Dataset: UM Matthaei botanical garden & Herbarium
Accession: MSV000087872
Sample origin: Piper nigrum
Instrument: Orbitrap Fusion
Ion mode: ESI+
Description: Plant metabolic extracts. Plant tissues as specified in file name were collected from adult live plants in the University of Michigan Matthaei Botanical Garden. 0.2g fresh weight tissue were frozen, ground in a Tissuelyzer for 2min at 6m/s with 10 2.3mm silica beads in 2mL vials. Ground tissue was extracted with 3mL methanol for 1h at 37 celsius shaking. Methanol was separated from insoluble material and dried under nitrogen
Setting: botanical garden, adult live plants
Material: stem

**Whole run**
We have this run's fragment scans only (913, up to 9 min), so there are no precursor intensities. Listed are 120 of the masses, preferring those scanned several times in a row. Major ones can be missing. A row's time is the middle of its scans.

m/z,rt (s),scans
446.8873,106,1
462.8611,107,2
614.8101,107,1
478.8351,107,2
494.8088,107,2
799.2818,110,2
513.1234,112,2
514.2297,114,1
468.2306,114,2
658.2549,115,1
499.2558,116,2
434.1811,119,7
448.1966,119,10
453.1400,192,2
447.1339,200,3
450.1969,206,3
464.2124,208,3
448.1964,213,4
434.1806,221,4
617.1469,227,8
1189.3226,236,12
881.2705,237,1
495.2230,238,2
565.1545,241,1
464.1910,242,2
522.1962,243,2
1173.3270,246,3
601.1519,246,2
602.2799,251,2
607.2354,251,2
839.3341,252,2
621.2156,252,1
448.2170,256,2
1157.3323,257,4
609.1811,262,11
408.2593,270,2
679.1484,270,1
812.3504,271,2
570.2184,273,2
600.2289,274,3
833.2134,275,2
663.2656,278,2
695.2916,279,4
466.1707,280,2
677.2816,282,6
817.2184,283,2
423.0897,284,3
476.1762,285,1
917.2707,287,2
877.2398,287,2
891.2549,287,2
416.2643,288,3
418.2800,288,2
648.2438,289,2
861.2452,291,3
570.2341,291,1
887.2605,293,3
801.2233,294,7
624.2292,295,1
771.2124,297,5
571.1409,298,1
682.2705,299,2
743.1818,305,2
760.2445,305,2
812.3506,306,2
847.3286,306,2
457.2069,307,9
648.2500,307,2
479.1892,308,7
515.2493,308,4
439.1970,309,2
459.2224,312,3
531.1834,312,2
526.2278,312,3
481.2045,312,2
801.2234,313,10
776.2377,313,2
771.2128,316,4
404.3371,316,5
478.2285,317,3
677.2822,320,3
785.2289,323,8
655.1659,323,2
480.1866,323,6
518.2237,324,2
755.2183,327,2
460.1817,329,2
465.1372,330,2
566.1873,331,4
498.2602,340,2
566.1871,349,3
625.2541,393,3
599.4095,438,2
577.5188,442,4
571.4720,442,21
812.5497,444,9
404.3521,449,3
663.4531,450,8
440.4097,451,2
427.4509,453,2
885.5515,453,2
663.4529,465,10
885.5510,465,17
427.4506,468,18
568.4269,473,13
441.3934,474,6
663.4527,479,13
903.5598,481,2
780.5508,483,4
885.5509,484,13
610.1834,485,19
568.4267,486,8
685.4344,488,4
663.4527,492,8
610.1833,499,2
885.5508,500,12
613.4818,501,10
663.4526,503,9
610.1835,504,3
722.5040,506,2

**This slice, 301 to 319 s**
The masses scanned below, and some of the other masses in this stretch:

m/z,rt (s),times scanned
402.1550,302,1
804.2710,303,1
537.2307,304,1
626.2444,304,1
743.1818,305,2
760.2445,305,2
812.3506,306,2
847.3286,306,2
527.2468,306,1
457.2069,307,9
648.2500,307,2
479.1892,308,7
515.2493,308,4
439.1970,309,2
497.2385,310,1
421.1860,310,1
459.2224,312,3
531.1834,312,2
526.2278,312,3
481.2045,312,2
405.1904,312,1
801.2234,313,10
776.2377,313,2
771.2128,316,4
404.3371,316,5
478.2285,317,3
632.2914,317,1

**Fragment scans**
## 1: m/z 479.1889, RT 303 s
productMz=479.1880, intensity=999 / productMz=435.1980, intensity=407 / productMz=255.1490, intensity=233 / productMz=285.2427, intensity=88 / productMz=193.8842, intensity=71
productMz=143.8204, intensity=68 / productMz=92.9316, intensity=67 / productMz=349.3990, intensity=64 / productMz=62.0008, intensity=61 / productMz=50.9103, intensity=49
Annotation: Composition C22H32NaO10+; not identified further. This scan alone may not settle the call.

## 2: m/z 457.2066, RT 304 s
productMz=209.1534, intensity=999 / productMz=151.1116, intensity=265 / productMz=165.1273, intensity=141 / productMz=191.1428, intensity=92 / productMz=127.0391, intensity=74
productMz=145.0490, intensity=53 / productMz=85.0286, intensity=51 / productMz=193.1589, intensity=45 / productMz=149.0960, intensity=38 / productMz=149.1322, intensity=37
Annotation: Composition C22H33O10+; not identified further. Estimated probability 0.99. Class: Fatty Acyls.
Peak formulas, by exact mass: 209.1534 = C13H21O2+; 193.1589 = C13H21O+; 191.1428 = C13H19O+; 165.1273 = C11H17O+; 151.1116 = C10H15O+; 145.0490 = C6H9O4+; 127.0391 = C6H7O3+; 85.0286 = C4H5O2+

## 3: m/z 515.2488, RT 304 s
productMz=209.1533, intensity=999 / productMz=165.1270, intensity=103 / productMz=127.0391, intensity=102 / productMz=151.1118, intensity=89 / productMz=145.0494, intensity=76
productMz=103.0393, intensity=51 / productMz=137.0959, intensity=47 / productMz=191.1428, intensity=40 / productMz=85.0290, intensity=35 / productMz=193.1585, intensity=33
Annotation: Composition C25H39O11+; not identified further. Estimated probability 1.00. Class: Saccharolipids.
Peak formulas, by exact mass: 209.1533 = C13H21O2+; 165.1270 = C11H17O+; 151.1118 = C10H15O+; 145.0494 = C6H9O4+; 137.0959 = C9H13O+; 127.0391 = C6H7O3+; 103.0393 = C4H7O3+

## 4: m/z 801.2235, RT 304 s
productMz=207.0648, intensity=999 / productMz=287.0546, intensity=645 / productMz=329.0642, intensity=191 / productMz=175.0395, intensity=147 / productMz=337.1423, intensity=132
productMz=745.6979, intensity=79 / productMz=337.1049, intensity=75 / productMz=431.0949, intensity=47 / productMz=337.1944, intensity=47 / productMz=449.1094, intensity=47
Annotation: [M+H]+ of C38H40O19; a weak lead is COc1cc(C=CC(=O)OC2C(Oc3c(-c4ccc(O)cc4)oc4cc(O)cc(O)c4c3=O)OC(COC3OC(C)C(O)C(O)C3O)C(O)C2O)cc(OC)c1O or something close to it. Estimated probability 0.52. Class: Flavonoids.
Ranked candidates for C38H40O19 [M+H]+: COc1cc(C=CC(=O)OC2C(Oc3c(-c4ccc(O)cc4)oc4cc(O)cc(O)c4c3=O)OC(COC3OC(C)C(O)C(O)C3O)C(O)C2O)cc(OC)c1O (0.35); COc1cc(C=CC(=O)OCC2OC(Oc3c(-c4ccc(O)cc4)oc4cc(OC5OC(C)C(O)C(O)C5O)cc(O)c4c3=O)C(O)C(O)C2O)cc(OC)c1O (0.05); other (0.60)
Peak formulas, by exact mass: 449.1094 = C21H21O11+; 337.1944 = C26H25+; 337.1423 = C21H21O4+; 329.0642 = C17H13O7+; 287.0546 = C15H11O6+; 207.0648 = C11H11O4+; 175.0395 = C10H7O3+

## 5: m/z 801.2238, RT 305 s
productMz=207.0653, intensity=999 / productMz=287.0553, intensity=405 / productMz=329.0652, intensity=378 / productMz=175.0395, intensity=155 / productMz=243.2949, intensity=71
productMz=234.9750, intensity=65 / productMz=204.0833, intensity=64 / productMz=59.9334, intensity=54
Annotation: [M+H]+ of C38H40O19; a weak lead is COc1cc(C=CC(=O)OC2C(Oc3c(-c4ccc(O)cc4)oc4cc(O)cc(O)c4c3=O)OC(COC3OC(C)C(O)C(O)C3O)C(O)C2O)cc(OC)c1O or something close to it. Estimated probability 0.52. Class: Flavonoids.
Ranked candidates for C38H40O19 [M+H]+: COc1cc(C=CC(=O)OC2C(Oc3c(-c4ccc(O)cc4)oc4cc(O)cc(O)c4c3=O)OC(COC3OC(C)C(O)C(O)C3O)C(O)C2O)cc(OC)c1O (0.35); COc1cc(C=CC(=O)OCC2OC(Oc3c(-c4ccc(O)cc4)oc4cc(OC5OC(C)C(O)C(O)C5O)cc(O)c4c3=O)C(O)C(O)C2O)cc(OC)c1O (0.05); other (0.60)
Peak formulas, by exact mass: 329.0652 = C17H13O7+; 287.0553 = C15H11O6+; 207.0653 = C11H11O4+; 175.0395 = C10H7O3+

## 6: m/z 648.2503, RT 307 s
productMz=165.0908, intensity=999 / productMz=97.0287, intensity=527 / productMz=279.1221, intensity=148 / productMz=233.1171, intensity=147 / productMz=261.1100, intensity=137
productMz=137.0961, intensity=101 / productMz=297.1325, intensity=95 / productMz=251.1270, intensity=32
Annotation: Ion formula probably C28H42NO16+. Estimated probability 0.58.
Peak formulas, by exact mass: 297.1325 = C15H21O6+; 279.1221 = C15H19O5+; 233.1171 = C14H17O3+; 165.0908 = C10H13O2+; 137.0961 = C9H13O+; 97.0287 = C5H5O2+

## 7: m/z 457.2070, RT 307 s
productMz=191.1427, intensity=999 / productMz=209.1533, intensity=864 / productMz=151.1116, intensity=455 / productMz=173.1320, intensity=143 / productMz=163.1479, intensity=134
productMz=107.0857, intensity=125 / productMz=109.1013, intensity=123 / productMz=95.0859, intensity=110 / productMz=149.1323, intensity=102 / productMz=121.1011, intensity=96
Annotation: Likely formula C22H32O10 ([M+H]+, ion C22H33O10+). Estimated probability 0.90.
Ranked candidates for C22H32O10 [M+H]+: CC1=CC(=O)CC(C)(C)C1C=CC(C)OC1OC(COC(=O)CC(=O)O)C(O)C(O)C1O (in silico) (0.14); other (0.86)
Peak formulas, by exact mass: 209.1533 = C13H21O2+; 191.1427 = C13H19O+; 173.1320 = C13H17+; 163.1479 = C12H19+; 151.1116 = C10H15O+; 149.1323 = C11H17+; 121.1011 = C9H13+; 109.1013 = C8H13+; 107.0857 = C8H11+; 95.0859 = C7H11+

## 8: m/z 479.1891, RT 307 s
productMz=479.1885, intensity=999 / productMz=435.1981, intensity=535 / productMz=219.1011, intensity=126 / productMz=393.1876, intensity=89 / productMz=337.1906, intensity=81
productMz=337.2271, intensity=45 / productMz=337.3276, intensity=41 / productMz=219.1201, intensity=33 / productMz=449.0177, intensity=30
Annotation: Comes out with scan 7, and the two masses fit one molecule, C22H32O10, as [M+H]+ there and [M+Na]+ here. From this scan alone: Precursor loses CO2 to 435.1981, C3H2O3 to 393.1876. No formula scored well. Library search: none.

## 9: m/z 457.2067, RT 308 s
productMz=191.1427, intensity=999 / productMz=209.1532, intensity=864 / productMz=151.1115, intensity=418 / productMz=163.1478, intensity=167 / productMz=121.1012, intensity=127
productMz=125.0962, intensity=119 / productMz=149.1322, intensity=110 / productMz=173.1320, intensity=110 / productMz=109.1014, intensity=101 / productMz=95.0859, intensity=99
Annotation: Composition C22H33O10+; not identified further. Estimated probability 0.99.
Peak formulas, by exact mass: 209.1532 = C13H21O2+; 191.1427 = C13H19O+; 173.1320 = C13H17+; 163.1478 = C12H19+; 151.1115 = C10H15O+; 149.1322 = C11H17+; 125.0962 = C8H13O+; 121.1012 = C9H13+; 109.1014 = C8H13+; 95.0859 = C7H11+

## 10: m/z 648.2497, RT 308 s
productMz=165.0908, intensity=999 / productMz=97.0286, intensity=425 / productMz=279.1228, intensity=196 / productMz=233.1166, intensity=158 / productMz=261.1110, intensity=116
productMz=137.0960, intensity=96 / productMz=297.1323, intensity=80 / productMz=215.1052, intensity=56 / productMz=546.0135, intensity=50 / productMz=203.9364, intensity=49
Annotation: Ion formula probably C28H42NO16+. Estimated probability 0.58.
Peak formulas, by exact mass: 297.1323 = C15H21O6+; 279.1228 = C15H19O5+; 233.1166 = C14H17O3+; 165.0908 = C10H13O2+; 137.0960 = C9H13O+; 97.0286 = C5H5O2+

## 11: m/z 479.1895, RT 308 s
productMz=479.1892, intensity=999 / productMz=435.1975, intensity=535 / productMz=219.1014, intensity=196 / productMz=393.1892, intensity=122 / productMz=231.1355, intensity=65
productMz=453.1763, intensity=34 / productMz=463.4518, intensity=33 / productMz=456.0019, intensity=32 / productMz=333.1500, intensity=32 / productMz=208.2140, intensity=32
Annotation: Elutes with scan 7, and the two masses fit one molecule, C22H32O10, as [M+H]+ there and [M+Na]+ here. From this scan alone: Ion formula probably C24H31O10+. May be an in-source fragment.

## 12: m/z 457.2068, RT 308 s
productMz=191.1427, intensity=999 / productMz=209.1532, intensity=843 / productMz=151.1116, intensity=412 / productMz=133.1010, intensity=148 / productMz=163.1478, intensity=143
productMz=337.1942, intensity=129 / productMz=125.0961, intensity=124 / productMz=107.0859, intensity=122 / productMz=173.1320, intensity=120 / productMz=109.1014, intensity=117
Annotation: Likely formula C22H32O10 ([M+H]+, ion C22H33O10+). Estimated probability 0.92. Class: Fatty Acyls.
Ranked candidates for C22H32O10 [M+H]+: CC1=CC(=O)CC(C)(C)C1C=CC(C)OC1OC(COC(=O)CC(=O)O)C(O)C(O)C1O (in silico) (0.19); other (0.81)
Peak formulas, by exact mass: 209.1532 = C13H21O2+; 191.1427 = C13H19O+; 173.1320 = C13H17+; 163.1478 = C12H19+; 151.1116 = C10H15O+; 133.1010 = C10H13+; 125.0961 = C8H13O+; 109.1014 = C8H13+; 107.0859 = C8H11+

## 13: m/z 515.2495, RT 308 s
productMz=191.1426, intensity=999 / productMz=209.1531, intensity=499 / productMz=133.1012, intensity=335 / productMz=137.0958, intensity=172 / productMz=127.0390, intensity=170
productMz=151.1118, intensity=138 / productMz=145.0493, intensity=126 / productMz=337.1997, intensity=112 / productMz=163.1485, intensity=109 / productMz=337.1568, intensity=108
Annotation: Likely formula C25H38O11 ([M+H]+, ion C25H39O11+). Estimated probability 0.82.
Ranked candidates for C25H38O11 [M+H]+: CC1=CC(=O)CC(C)(C)C1C=CC(C)OC1OC(COC(=O)CC(C)(O)CC(=O)O)C(O)C(O)C1O (in silico) (0.09); CC1=CC(=O)CC(C)(C)C1C=CC(C)OC1OC(CO)C(O)C(OC(=O)CC(C)(O)CC(=O)O)C1O (in silico) (0.07); other (0.84)
Peak formulas, by exact mass: 337.1997 = C19H29O5+; 209.1531 = C13H21O2+; 191.1426 = C13H19O+; 163.1485 = C12H19+; 151.1118 = C10H15O+; 145.0493 = C6H9O4+; 137.0958 = C9H13O+; 133.1012 = C10H13+; 127.0390 = C6H7O3+

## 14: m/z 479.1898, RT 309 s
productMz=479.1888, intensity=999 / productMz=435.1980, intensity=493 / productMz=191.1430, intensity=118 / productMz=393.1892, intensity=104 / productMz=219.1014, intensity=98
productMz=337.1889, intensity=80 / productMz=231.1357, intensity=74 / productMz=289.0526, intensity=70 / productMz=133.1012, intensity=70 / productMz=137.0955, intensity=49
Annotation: Elutes with scan 7, and the two masses fit one molecule, C22H32O10, as [M+H]+ there and [M+Na]+ here. Going by this scan only: Ion formula probably C24H31O10+. May be an in-source fragment.

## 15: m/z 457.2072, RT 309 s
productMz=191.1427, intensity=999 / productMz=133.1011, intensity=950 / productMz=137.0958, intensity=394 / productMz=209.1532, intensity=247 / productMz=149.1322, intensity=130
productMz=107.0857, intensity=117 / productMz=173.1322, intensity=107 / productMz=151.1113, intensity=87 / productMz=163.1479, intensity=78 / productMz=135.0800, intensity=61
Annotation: Composition C22H33O10+; not identified further. Estimated probability 1.00.
Peak formulas, by exact mass: 209.1532 = C13H21O2+; 191.1427 = C13H19O+; 173.1322 = C13H17+; 163.1479 = C12H19+; 151.1113 = C10H15O+; 149.1322 = C11H17+; 137.0958 = C9H13O+; 135.0800 = C9H11O+; 133.1011 = C10H13+; 107.0857 = C8H11+

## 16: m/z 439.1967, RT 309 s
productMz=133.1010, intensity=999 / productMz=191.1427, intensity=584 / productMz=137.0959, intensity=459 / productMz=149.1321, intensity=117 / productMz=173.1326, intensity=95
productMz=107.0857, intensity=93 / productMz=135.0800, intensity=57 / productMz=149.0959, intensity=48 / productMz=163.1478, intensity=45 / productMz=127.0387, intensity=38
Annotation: Elutes with scan 7, and the two masses fit one molecule, C22H32O10, as [M+H]+ there and [M+H-H2O]+ here. The ion is then C22H31O9+.
Peak formulas, by exact mass: 191.1427 = C13H19O+; 173.1326 = C13H17+; 163.1478 = C12H19+; 149.1321 = C11H17+; 149.0959 = C10H13O+; 137.0959 = C9H13O+; 135.0800 = C9H11O+; 133.1010 = C10H13+; 107.0857 = C8H11+

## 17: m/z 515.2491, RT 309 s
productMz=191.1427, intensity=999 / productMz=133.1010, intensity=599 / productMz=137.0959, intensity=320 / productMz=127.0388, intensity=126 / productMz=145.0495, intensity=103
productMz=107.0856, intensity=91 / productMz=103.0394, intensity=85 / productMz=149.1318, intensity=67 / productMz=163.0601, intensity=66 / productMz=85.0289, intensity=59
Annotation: Composition C25H39O11+; not identified further. Estimated probability 1.00.
Peak formulas, by exact mass: 191.1427 = C13H19O+; 163.0601 = C6H11O5+; 149.1318 = C11H17+; 145.0495 = C6H9O4+; 137.0959 = C9H13O+; 133.1010 = C10H13+; 127.0388 = C6H7O3+; 107.0856 = C8H11+; 103.0394 = C4H7O3+; 85.0289 = C4H5O2+

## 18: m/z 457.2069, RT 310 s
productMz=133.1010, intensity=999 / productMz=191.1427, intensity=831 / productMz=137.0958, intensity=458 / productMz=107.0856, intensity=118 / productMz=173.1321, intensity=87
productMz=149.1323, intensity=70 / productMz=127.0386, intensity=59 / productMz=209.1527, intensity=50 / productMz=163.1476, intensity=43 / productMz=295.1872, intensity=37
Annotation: Likely formula C22H32O10 ([M+H]+, ion C22H33O10+). Estimated probability 0.97. Class: Fatty Acyls.
Ranked candidates for C22H32O10 [M+H]+: CC1=CC(=O)CC(C)(C)C1C=CC(C)OC1OC(COC(=O)CC(=O)O)C(O)C(O)C1O (in silico) (0.19); other (0.81)
Peak formulas, by exact mass: 209.1527 = C13H21O2+; 191.1427 = C13H19O+; 173.1321 = C13H17+; 163.1476 = C12H19+; 149.1323 = C11H17+; 137.0958 = C9H13O+; 133.1010 = C10H13+; 127.0386 = C6H7O3+; 107.0856 = C8H11+

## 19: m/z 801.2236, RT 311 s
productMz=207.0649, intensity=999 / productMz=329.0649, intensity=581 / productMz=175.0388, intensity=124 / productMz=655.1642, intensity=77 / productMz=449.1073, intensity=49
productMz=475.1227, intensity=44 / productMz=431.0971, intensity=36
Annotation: Likely formula C38H40O19 ([M+H]+, ion C38H41O19+). Estimated probability 0.99. Class: Flavonoids.
Peak formulas, by exact mass: 655.1642 = C32H31O15+; 475.1227 = C23H23O11+; 449.1073 = C21H21O11+; 329.0649 = C17H13O7+; 207.0649 = C11H11O4+; 175.0388 = C10H7O3+

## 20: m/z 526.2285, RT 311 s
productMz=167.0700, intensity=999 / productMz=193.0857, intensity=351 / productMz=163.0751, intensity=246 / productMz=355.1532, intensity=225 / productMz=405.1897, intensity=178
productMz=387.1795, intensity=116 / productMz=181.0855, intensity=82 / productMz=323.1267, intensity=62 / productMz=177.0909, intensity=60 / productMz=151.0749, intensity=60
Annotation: Likely formula C25H32O11 ([M+NH4]+, ion C25H36NO11+). Estimated probability 0.99. Class: Dibenzylbutane lignans.
Peak formulas, by exact mass: 405.1897 = C22H29O7+; 387.1795 = C22H27O6+; 193.0857 = C11H13O3+; 181.0855 = C10H13O3+; 177.0909 = C11H13O2+; 167.0700 = C9H11O3+; 163.0751 = C10H11O2+; 151.0749 = C9H11O2+

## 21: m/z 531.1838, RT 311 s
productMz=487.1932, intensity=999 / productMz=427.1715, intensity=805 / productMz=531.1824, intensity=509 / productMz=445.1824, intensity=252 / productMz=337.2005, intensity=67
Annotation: Appears at about the same time as scan 20, and together they fit one molecule, C25H32O11, as [M+NH4]+ there and [M+Na]+ here. So this ion is probably C25H32NaO11+.
Ranked candidates for C25H32O11 [M+Na]+: COc1cc(CC(CO)C(COC(=O)CC(=O)O)Cc2cc(OC)c(O)c(OC)c2)cc(OC)c1O (in silico) (0.15); other (0.85)
Peak formulas, by exact mass: 531.1824 = C25H32NaO11+ (precursor); 487.1932 = C24H32NaO9+ (loss of CO2); 445.1824 = C22H30NaO8+ (loss of C3H2O3); 427.1715 = C22H28NaO7+

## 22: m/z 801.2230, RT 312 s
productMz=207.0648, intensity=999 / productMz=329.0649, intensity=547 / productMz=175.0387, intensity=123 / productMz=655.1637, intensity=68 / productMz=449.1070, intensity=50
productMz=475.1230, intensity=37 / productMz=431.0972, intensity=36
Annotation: Likely formula C38H40O19 ([M+H]+, ion C38H41O19+). Estimated probability 0.99. Class: Flavonoids.
Peak formulas, by exact mass: 655.1637 = C32H31O15+; 449.1070 = C21H21O11+; 329.0649 = C17H13O7+; 207.0648 = C11H11O4+; 175.0387 = C10H7O3+

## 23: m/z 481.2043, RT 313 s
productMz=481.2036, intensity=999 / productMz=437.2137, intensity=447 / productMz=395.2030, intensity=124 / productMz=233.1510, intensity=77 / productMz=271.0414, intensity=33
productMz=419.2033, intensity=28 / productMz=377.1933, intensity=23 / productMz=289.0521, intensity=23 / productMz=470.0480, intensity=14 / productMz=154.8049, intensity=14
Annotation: Likely formula C22H34O10 ([M+Na]+, ion C22H34NaO10+). Estimated probability 0.96.
Ranked candidates for C22H34O10 [M+Na]+: CC1=CC(=O)CC(C)(C)C1CCC(C)OC1OC(COC(=O)CC(=O)O)C(O)C(O)C1O (0.35); other (0.65)
Peak formulas, by exact mass: 481.2036 = C22H34NaO10+ (precursor); 437.2137 = C21H34NaO8+ (loss of CO2); 419.2033 = C21H32NaO7+ (loss of CH2O3); 395.2030 = C19H32NaO7+ (loss of C3H2O3); 377.1933 = C19H30NaO6+; 289.0521 = C9H14NaO9+; 271.0414 = C9H12NaO8+; 233.1510 = C13H22NaO2+

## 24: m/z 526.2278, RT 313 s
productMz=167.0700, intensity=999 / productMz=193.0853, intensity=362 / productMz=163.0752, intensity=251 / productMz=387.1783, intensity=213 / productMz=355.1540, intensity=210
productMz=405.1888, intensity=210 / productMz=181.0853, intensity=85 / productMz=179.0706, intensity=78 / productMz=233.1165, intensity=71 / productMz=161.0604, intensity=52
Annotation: Likely formula C25H32O11 ([M+NH4]+, ion C25H36NO11+). Estimated probability 0.97. Class: Dibenzylbutane lignans.
Peak formulas, by exact mass: 233.1165 = C14H17O3+; 193.0853 = C11H13O3+; 181.0853 = C10H13O3+; 179.0706 = C10H11O3+; 167.0700 = C9H11O3+; 163.0752 = C10H11O2+; 161.0604 = C10H9O2+

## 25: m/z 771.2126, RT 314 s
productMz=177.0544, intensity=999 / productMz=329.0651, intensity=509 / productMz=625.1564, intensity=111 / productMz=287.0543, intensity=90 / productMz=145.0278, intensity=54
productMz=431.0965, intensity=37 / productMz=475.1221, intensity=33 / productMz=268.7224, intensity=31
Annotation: Composition C37H39O18+; not identified further. Estimated probability 1.00. Class: Flavonoids.
Peak formulas, by exact mass: 625.1564 = C31H29O14+; 329.0651 = C17H13O7+; 287.0543 = C15H11O6+; 177.0544 = C10H9O3+; 145.0278 = C9H5O2+

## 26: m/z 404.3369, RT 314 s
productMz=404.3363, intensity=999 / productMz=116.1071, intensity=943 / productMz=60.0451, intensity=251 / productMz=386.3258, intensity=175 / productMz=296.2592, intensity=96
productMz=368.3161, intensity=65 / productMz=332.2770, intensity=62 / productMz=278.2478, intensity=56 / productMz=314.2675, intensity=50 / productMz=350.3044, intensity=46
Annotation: Likely formula C22H45NO5 ([M+H]+, ion C22H46NO5+). Estimated probability 0.95.
Peak formulas, by exact mass: 404.3363 = C22H46NO5+ (precursor); 386.3258 = C22H44NO4+ (loss of H2O); 368.3161 = C22H42NO3+ (loss of 2 H2O); 350.3044 = C22H40NO2+ (loss of 3 H2O); 116.1071 = C6H14NO+; 60.0451 = C2H6NO+

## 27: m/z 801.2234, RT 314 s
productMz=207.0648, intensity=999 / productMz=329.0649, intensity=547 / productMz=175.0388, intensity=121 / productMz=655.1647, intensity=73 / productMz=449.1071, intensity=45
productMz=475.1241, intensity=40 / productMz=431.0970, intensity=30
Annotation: Likely formula C38H40O19 ([M+H]+, ion C38H41O19+). Estimated probability 0.99. Class: Flavonoids.
Peak formulas, by exact mass: 655.1647 = C32H31O15+; 475.1241 = C23H23O11+; 449.1071 = C21H21O11+; 329.0649 = C17H13O7+; 207.0648 = C11H11O4+; 175.0388 = C10H7O3+

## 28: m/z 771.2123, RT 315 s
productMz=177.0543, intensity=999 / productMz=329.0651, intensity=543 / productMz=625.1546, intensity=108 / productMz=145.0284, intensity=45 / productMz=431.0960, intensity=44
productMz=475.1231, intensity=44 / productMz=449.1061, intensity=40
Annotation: Composition C37H39O18+; not identified further. Estimated probability 1.00. Class: Flavonoids.
Peak formulas, by exact mass: 625.1546 = C31H29O14+; 475.1231 = C23H23O11+; 449.1061 = C21H21O11+; 431.0960 = C21H19O10+; 329.0651 = C17H13O7+; 177.0543 = C10H9O3+; 145.0284 = C9H5O2+

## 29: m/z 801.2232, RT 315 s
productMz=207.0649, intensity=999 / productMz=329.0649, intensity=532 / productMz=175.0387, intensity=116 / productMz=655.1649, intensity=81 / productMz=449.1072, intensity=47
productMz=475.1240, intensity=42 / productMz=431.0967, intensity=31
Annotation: Likely formula C38H40O19 ([M+H]+, ion C38H41O19+). Estimated probability 0.99.
Peak formulas, by exact mass: 655.1649 = C32H31O15+; 475.1240 = C23H23O11+; 449.1072 = C21H21O11+; 329.0649 = C17H13O7+; 207.0649 = C11H11O4+; 175.0387 = C10H7O3+

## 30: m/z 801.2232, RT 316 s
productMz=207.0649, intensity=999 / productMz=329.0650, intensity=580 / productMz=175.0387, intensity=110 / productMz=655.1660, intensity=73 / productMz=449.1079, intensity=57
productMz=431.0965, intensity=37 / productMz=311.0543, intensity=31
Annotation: Likely formula C38H40O19 ([M+H]+, ion C38H41O19+). Estimated probability 0.99. Class: Flavonoids.
Peak formulas, by exact mass: 655.1660 = C32H31O15+; 449.1079 = C21H21O11+; 329.0650 = C17H13O7+; 207.0649 = C11H11O4+; 175.0387 = C10H7O3+

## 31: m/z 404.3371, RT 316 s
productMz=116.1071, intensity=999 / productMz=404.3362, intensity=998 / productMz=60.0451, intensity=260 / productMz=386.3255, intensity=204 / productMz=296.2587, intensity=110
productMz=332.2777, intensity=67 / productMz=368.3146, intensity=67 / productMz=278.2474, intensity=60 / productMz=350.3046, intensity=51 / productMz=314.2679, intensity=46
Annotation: Likely formula C22H45NO5 ([M+H]+, ion C22H46NO5+). Estimated probability 0.95.
Peak formulas, by exact mass: 404.3362 = C22H46NO5+ (precursor); 386.3255 = C22H44NO4+ (loss of H2O); 368.3146 = C22H42NO3+ (loss of 2 H2O); 350.3046 = C22H40NO2+ (loss of 3 H2O); 314.2679 = C18H36NO3+ (loss of C4H10O2); 116.1071 = C6H14NO+; 60.0451 = C2H6NO+

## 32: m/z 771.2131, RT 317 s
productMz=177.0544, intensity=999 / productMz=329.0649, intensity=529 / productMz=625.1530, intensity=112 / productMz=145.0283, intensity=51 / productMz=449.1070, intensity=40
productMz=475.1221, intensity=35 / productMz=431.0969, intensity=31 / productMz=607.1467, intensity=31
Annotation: Composition C37H39O18+; not identified further. Estimated probability 1.00. Class: Flavonoids.
Peak formulas, by exact mass: 625.1530 = C31H29O14+; 449.1070 = C21H21O11+; 329.0649 = C17H13O7+; 177.0544 = C10H9O3+; 145.0283 = C9H5O2+

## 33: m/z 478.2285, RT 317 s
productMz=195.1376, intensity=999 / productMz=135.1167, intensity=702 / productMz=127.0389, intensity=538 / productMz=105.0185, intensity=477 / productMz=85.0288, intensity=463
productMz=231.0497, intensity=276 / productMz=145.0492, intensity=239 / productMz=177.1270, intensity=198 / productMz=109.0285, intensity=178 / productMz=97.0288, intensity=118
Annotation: Likely formula C21H32O11 ([M+NH4]+, ion C21H36NO11+). Estimated probability 0.99.
Ranked candidates for C21H32O11 [M+NH4]+: CCC=CCC1C(CC(=O)O)CCC1OC1OC(COC(=O)CC(=O)O)C(O)C(O)C1O (in silico) (0.12); other (0.88)
Peak formulas, by exact mass: 231.0497 = C9H11O7+; 195.1376 = C12H19O2+; 177.1270 = C12H17O+; 145.0492 = C6H9O4+; 135.1167 = C10H15+; 127.0389 = C6H7O3+; 109.0285 = C6H5O2+; 105.0185 = C3H5O4+; 97.0288 = C5H5O2+; 85.0288 = C4H5O2+

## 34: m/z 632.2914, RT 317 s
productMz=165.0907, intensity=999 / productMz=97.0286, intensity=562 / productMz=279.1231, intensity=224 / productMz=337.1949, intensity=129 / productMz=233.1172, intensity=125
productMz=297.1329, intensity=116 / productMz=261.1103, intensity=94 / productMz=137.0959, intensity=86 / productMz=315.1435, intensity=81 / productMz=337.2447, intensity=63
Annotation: Ion formula probably C29H46NO14+. Estimated probability 0.61.
Peak formulas, by exact mass: 337.1949 = C26H25+; 315.1435 = C15H23O7+; 297.1329 = C15H21O6+; 279.1231 = C15H19O5+; 233.1172 = C14H17O3+; 165.0907 = C10H13O2+; 137.0959 = C9H13O+; 97.0286 = C5H5O2+

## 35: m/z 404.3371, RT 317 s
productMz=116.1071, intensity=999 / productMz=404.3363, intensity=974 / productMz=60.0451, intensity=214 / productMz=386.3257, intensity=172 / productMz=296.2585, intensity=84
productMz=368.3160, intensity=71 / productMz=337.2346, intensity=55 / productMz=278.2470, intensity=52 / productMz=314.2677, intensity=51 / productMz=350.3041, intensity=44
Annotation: Likely formula C22H45NO5 ([M+H]+, ion C22H46NO5+). Estimated probability 0.95.
Peak formulas, by exact mass: 404.3363 = C22H46NO5+ (precursor); 386.3257 = C22H44NO4+ (loss of H2O); 368.3160 = C22H42NO3+ (loss of 2 H2O); 350.3041 = C22H40NO2+ (loss of 3 H2O); 314.2677 = C18H36NO3+ (loss of C4H10O2); 116.1071 = C6H14NO+; 60.0451 = C2H6NO+

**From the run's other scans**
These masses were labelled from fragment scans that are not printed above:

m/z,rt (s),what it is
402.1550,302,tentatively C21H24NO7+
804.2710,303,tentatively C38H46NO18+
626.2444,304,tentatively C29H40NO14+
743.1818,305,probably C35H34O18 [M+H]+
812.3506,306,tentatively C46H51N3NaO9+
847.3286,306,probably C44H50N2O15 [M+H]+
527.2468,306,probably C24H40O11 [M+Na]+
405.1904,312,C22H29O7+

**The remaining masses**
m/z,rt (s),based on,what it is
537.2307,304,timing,probably [M+Na]+ of the molecule that gives 515.2493 (C25H38O11)
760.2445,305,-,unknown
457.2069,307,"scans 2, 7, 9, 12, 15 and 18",probably C22H32O10 [M+H]+
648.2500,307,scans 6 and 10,tentatively C28H42NO16+
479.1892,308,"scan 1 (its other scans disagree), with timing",probably [M+Na]+ of the molecule that gives 457.2069 (C22H32O10)
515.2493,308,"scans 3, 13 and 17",probably C25H38O11 [M+H]+
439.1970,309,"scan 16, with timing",probably [M+H-H2O]+ of the molecule that gives 457.2069 (C22H32O10)
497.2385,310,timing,probably [M+H-H2O]+ of the molecule that gives 515.2493 (C25H38O11)
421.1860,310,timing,probably [M+H-2H2O]+ of the molecule that gives 457.2069 (C22H32O10)
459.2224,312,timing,probably [M+H]+ of the molecule that gives 481.2045 (C22H34O10)
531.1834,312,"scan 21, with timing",probably [M+Na]+ of the molecule that gives 526.2278 (C25H32O11)
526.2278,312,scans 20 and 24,probably C25H32O11 [M+NH4]+
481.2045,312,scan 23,probably C22H34O10 [M+Na]+
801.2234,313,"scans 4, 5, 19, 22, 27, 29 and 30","tentatively COc1cc(C=CC(=O)OC2C(Oc3c(-c4ccc(O)cc4)oc4cc(O)cc(O)c4c3=O)OC(COC3OC(C)C(O)C(O)C3O)C(O)C2O)cc(OC)c1O or an isomer, C38H40O19 [M+H]+"
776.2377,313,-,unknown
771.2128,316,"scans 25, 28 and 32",C37H39O18+
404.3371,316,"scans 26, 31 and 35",probably C22H45NO5 [M+H]+
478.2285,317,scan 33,probably C21H32O11 [M+NH4]+
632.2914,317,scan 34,tentatively C29H46NO14+

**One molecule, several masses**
- At 307 s, 4 masses probably come from one molecule, C22H32O10: 457.2069 [M+H]+, 479.1892 [M+Na]+, 439.1970 [M+H-H2O]+ and 421.1860 [M+H-2H2O]+.
- At 308 s, 3 masses probably come from one molecule, C25H38O11: 515.2493 [M+H]+, 537.2307 [M+Na]+ and 497.2385 [M+H-H2O]+.
- At 312 s, 2 masses probably come from one molecule, C25H32O11: 526.2278 [M+NH4]+ and 531.1834 [M+Na]+.
- At 312 s, 2 masses probably come from one molecule, C22H34O10: 481.2045 [M+Na]+ and 459.2224 [M+H]+.